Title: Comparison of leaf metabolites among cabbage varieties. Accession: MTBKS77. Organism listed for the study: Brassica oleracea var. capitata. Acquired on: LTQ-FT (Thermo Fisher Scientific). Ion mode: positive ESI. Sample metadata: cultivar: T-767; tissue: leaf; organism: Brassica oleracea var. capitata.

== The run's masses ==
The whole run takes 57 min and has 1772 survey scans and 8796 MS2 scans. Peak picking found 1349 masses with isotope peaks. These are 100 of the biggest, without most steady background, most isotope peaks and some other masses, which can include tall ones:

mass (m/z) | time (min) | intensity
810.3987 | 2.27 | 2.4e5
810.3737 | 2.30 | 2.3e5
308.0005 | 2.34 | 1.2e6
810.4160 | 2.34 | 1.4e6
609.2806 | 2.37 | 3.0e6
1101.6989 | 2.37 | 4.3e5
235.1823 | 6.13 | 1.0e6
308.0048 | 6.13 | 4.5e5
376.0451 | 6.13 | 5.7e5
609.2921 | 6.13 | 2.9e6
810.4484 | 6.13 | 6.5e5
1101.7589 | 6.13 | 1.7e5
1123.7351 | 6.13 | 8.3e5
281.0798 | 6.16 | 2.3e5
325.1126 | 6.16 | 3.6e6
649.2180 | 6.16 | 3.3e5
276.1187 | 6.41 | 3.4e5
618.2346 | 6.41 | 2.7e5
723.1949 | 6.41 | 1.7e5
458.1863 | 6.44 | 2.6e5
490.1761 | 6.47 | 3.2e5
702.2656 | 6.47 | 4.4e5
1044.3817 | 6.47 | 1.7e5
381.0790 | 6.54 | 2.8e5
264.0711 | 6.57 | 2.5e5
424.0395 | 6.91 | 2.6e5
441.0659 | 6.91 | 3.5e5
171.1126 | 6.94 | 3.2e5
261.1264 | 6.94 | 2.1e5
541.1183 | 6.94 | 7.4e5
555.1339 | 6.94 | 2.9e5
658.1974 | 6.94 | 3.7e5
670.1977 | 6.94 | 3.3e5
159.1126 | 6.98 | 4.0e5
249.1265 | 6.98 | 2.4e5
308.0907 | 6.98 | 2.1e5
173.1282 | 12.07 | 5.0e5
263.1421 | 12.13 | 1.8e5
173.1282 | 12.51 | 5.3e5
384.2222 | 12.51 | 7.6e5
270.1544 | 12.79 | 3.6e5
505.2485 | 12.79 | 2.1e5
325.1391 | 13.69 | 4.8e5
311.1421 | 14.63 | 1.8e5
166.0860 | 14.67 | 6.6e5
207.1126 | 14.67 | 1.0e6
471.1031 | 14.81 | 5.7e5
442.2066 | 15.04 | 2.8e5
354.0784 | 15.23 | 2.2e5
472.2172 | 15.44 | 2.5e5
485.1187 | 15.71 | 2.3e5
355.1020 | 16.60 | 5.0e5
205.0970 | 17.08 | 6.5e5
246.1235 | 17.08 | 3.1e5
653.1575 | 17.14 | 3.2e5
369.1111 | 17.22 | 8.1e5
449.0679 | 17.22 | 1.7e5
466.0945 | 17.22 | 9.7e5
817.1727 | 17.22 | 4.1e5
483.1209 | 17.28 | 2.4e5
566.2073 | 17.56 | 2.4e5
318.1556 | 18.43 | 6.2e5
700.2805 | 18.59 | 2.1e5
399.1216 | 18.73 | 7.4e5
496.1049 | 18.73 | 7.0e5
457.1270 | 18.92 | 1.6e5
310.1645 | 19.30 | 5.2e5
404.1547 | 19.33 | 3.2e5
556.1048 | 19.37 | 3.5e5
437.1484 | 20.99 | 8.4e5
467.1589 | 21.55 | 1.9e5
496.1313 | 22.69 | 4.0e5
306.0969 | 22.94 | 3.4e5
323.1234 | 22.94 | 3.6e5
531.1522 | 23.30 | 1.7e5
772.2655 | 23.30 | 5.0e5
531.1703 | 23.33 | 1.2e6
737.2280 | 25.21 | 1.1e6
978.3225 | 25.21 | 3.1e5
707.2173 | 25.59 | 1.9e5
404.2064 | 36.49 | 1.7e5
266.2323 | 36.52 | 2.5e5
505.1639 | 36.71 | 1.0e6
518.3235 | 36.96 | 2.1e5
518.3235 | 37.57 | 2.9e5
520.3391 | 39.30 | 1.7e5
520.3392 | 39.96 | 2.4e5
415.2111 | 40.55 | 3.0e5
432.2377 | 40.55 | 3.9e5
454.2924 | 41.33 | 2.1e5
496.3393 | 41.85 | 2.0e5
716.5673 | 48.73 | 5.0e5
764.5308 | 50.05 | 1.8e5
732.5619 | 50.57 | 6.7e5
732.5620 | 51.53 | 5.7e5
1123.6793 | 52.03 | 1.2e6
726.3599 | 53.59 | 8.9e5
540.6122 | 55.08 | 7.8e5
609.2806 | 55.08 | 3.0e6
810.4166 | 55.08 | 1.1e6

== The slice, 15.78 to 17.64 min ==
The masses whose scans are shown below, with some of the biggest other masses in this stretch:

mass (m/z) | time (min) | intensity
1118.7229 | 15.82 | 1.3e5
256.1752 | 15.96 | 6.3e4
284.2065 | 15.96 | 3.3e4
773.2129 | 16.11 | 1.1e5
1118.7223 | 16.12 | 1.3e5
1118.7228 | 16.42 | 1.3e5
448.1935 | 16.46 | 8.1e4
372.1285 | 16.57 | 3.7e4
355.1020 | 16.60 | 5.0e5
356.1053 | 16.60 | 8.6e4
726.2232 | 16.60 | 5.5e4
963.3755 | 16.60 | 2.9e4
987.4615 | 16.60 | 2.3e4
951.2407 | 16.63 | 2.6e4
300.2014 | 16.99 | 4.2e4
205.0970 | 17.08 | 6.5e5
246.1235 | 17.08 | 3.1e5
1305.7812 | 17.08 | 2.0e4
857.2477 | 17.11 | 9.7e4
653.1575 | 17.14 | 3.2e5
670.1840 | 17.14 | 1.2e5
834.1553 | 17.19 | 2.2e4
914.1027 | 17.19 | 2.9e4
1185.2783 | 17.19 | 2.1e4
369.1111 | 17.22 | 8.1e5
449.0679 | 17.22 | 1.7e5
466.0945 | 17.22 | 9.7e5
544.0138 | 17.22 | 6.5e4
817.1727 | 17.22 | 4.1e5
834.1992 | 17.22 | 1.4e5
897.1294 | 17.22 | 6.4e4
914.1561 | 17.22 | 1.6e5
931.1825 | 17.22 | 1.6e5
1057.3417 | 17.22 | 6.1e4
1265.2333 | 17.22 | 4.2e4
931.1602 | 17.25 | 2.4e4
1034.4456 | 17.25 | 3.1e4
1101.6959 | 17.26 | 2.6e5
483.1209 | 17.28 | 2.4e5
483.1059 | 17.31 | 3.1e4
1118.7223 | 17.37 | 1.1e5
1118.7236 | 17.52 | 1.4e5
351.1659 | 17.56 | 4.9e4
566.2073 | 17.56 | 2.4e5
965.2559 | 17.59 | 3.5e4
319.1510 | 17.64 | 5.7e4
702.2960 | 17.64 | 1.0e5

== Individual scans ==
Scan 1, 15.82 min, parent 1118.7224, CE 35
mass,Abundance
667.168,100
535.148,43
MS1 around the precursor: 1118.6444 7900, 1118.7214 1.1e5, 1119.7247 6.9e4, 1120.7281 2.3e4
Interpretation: Best ion formula, uncertain: C60H96N9O11+. Another ion of the same compound would help confirm this. Much of the strong signal is not assigned to this ion.

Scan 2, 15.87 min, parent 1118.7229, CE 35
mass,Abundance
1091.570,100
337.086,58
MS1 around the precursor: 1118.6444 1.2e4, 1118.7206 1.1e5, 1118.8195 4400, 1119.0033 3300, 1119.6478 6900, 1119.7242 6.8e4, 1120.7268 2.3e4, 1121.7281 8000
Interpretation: Best ion formula, uncertain: C60H96N9O11+. Another ion of the same compound would help confirm this. Much of the strong signal is not assigned to this ion.

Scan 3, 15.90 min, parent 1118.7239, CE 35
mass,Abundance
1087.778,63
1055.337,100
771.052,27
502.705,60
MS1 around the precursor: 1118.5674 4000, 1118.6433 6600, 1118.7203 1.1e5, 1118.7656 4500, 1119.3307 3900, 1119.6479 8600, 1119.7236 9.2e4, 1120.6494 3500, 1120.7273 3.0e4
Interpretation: Best ion formula, uncertain: C60H96N9O11+. Another ion of the same compound would help confirm this. Much of the strong signal is not assigned to this ion.

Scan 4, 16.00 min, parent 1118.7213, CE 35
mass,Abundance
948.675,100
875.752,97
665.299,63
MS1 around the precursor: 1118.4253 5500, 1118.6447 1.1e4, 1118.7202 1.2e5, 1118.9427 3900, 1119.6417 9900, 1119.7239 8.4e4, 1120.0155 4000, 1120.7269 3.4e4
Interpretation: Best ion formula, uncertain: C60H96N9O11+. Another ion of the same compound would help confirm this. Confidence 0.62.

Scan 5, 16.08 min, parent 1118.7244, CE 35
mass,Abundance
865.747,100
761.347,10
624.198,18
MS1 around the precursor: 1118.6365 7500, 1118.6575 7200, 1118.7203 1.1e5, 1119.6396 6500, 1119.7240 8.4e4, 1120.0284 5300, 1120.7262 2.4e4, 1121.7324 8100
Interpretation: Best ion formula, uncertain: C60H96N9O11+. Another ion of the same compound would help confirm this. Confidence 0.70.
Fragment ions: 624.198 C29H30N5O11+ | 761.347 C39H49N6O10+

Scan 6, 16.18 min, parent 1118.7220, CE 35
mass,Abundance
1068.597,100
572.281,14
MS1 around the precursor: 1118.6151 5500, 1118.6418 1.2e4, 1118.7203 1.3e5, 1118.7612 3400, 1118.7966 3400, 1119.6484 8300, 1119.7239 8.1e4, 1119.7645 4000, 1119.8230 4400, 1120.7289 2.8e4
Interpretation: Best ion formula, uncertain: C60H96N9O11+. Another ion of the same compound would help confirm this. Much of the strong signal is not assigned to this ion.

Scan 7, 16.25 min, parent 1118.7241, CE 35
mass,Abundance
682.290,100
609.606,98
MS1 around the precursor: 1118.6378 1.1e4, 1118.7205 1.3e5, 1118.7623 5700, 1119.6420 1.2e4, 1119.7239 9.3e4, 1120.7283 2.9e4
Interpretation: Best ion formula, uncertain: C60H96N9O11+. Another ion of the same compound would help confirm this. Confidence 0.63.

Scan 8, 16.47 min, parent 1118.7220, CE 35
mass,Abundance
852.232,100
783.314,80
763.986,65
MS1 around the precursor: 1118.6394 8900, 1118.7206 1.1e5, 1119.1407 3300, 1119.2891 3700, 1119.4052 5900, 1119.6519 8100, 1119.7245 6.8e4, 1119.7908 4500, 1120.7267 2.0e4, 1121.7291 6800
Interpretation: Best ion formula, uncertain: C60H96N9O11+. Another ion of the same compound would help confirm this. Much of the strong signal is not assigned to this ion.

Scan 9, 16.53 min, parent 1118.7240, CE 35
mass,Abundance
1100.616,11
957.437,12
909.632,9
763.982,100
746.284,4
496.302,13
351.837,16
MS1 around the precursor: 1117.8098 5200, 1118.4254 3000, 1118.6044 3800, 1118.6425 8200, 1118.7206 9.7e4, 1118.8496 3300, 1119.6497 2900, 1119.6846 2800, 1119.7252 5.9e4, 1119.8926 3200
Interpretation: Best ion formula, uncertain: C60H96N9O11+. Another ion of the same compound would help confirm this. Much of the strong signal is not assigned to this ion.

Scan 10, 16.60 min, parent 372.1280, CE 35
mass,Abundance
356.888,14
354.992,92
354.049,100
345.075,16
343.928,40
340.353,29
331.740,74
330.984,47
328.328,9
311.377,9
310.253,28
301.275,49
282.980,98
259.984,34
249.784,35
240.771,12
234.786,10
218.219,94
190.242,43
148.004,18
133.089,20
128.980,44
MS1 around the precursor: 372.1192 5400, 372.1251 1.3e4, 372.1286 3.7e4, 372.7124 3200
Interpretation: Best ion formula, uncertain: C16H22NO9+. Another ion of the same compound would help confirm this. Much of the strong signal is not assigned to this ion.

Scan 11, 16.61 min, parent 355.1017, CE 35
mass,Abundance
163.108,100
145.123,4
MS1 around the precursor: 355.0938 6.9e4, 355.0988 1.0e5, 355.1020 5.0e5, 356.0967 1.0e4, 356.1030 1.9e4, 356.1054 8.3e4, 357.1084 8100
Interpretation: Composition C16H19O9+; not identified further. A better scan would help confirm this. Much of the strong signal is not assigned to this ion.

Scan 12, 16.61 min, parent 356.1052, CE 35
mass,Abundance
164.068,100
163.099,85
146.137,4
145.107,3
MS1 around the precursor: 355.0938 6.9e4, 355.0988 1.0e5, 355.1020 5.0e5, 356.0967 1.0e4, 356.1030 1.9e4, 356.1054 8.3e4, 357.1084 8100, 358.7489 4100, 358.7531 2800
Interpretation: Likely Chlorogenic Acid, O=C(C=Cc1ccc(O)c(O)c1)OC1CC(O)(C(=O)O)CC(O)C1O or a close isomer (C16H18O9, [M+H]+). What was isolated is the M+1 isotope of that ion. Confidence 0.74.

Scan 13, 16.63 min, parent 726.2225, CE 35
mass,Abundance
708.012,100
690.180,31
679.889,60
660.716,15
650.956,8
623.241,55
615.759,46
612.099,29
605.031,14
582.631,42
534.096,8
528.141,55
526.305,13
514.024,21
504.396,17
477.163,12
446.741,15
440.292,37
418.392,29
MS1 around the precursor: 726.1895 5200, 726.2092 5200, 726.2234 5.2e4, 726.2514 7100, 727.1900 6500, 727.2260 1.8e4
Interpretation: Composition C32H40NO18+; not identified further. Another ion of the same compound would help confirm this. Much of the strong signal is not assigned to this ion.

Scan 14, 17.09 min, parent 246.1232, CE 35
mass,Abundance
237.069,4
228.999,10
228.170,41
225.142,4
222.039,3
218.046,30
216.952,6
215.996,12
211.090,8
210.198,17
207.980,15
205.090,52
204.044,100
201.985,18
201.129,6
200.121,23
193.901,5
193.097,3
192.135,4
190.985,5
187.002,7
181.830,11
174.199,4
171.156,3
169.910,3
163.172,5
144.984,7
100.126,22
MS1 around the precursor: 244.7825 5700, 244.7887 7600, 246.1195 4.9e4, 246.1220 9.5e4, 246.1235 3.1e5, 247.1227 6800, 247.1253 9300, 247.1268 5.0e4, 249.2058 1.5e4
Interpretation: Best ion formula, uncertain: C13H16N3O2+. A better scan would help confirm this. Much of the strong signal is not assigned to this ion.

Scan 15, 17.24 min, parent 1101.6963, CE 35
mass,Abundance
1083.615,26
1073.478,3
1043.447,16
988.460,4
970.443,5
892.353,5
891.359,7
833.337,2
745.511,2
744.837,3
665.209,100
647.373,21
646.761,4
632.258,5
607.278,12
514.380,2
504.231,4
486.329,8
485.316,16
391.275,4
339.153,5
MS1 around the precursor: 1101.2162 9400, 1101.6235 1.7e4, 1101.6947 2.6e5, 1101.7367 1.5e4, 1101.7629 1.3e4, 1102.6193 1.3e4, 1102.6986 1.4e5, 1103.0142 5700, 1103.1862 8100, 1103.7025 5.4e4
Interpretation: [M+H]+ of C60H92N8O11; a weak lead is Aureobasidin A, CCC(C)C1NC(=O)C2CCCN2C(=O)C(Cc2ccccc2)N(C)C(=O)C(Cc2ccccc2)NC(=O)C(C(C)C)N(C)C(=O)C(C(C)CC)OC(=O)C(C(C)(C)O)N(C)C(=O)C(CC(C)C)NC(=O)C(C(C)C)N(C)C1=O or something close to it. Confidence 0.56.

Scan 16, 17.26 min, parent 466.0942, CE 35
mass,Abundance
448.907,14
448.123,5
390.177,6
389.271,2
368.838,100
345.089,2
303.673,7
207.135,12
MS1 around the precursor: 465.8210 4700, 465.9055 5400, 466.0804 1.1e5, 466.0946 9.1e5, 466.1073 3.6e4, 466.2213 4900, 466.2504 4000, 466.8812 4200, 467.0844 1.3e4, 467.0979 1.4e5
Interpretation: Reads as inorganic or metal-containing ion. A better scan would help confirm this. Confidence 0.78.

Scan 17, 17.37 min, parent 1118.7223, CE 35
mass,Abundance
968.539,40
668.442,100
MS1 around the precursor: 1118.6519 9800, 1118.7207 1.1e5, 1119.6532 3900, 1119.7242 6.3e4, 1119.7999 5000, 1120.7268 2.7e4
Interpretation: [M+NH4]+ of C60H92N8O11; a weak lead is Aureobasidin A, CCC(C)C1NC(=O)C2CCCN2C(=O)C(Cc2ccccc2)N(C)C(=O)C(Cc2ccccc2)NC(=O)C(C(C)C)N(C)C(=O)C(C(C)CC)OC(=O)C(C(C)(C)O)N(C)C(=O)C(CC(C)C)NC(=O)C(C(C)C)N(C)C1=O or something close to it. Another ion of the same compound would help confirm this. Confidence 0.50.

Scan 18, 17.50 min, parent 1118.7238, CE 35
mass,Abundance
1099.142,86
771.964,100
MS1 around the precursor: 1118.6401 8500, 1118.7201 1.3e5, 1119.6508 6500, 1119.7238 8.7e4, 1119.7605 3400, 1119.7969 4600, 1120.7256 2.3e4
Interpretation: Best ion formula, uncertain: C60H96N9O11+. Another ion of the same compound would help confirm this. Much of the strong signal is not assigned to this ion.

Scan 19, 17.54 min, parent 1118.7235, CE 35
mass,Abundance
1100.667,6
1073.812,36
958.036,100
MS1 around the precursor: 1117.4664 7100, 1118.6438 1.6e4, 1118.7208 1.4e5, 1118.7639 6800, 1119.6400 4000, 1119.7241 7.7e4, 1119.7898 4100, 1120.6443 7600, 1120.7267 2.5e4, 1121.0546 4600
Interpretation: Best ion formula, uncertain: C60H96N9O11+. Another ion of the same compound would help confirm this. Much of the strong signal is not assigned to this ion.

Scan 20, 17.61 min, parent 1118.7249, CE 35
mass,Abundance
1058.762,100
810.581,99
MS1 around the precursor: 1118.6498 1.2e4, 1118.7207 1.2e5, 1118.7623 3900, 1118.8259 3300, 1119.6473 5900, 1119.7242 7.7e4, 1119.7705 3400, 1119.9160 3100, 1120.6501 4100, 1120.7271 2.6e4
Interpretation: Best ion formula, uncertain: C60H96N9O11+. Another ion of the same compound would help confirm this. Much of the strong signal is not assigned to this ion.

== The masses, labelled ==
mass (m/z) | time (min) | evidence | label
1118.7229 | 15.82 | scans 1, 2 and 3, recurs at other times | tentatively C60H96N9O11+ (the spectrum may be mixed) (perhaps background, or a peak's tail)
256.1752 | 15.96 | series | likely an ethoxylated polymer, one of a series 44.026 Da apart in neutral mass
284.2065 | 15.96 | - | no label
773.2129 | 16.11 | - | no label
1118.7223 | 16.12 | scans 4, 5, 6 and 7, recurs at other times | tentatively C60H96N9O11+ (perhaps background, or a peak's tail)
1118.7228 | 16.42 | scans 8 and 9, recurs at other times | tentatively C60H96N9O11+ (the spectrum may be mixed) (perhaps background, or a peak's tail)
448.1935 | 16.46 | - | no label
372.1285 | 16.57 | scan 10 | tentatively C16H22NO9+ (the spectrum may be mixed)
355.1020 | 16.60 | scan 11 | probably C16H19O9+ (the spectrum may be mixed)
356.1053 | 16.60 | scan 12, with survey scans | probably an isotope peak of 355.1020
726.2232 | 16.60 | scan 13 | probably C32H40NO18+ (the spectrum may be mixed)
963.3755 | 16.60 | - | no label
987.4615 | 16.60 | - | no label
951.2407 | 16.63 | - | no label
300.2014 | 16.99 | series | likely an ethoxylated polymer, one of a series 44.026 Da apart in neutral mass
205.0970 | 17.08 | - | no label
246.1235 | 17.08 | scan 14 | tentatively C13H16N3O2+ (the spectrum may be mixed)
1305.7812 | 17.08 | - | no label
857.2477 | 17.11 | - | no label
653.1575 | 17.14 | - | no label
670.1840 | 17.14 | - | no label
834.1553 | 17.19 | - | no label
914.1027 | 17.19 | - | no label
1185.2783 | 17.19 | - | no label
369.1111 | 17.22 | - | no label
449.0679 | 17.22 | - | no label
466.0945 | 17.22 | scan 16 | probably an inorganic or metal-containing ion
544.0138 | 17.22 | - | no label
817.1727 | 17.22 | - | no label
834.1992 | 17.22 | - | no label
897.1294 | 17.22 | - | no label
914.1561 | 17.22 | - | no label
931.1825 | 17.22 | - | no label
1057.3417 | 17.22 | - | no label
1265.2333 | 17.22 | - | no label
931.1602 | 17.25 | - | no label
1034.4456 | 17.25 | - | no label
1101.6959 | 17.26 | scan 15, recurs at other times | tentatively Aureobasidin A or an isomer, C60H92N8O11 [M+H]+ (perhaps background, or a peak's tail)
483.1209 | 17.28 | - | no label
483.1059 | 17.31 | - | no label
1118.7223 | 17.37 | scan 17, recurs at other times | tentatively Aureobasidin A or an isomer, C60H92N8O11 [M+NH4]+ (perhaps background, or a peak's tail)
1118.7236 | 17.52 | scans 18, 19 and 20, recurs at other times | tentatively C60H96N9O11+ (the spectrum may be mixed) (perhaps background, or a peak's tail)
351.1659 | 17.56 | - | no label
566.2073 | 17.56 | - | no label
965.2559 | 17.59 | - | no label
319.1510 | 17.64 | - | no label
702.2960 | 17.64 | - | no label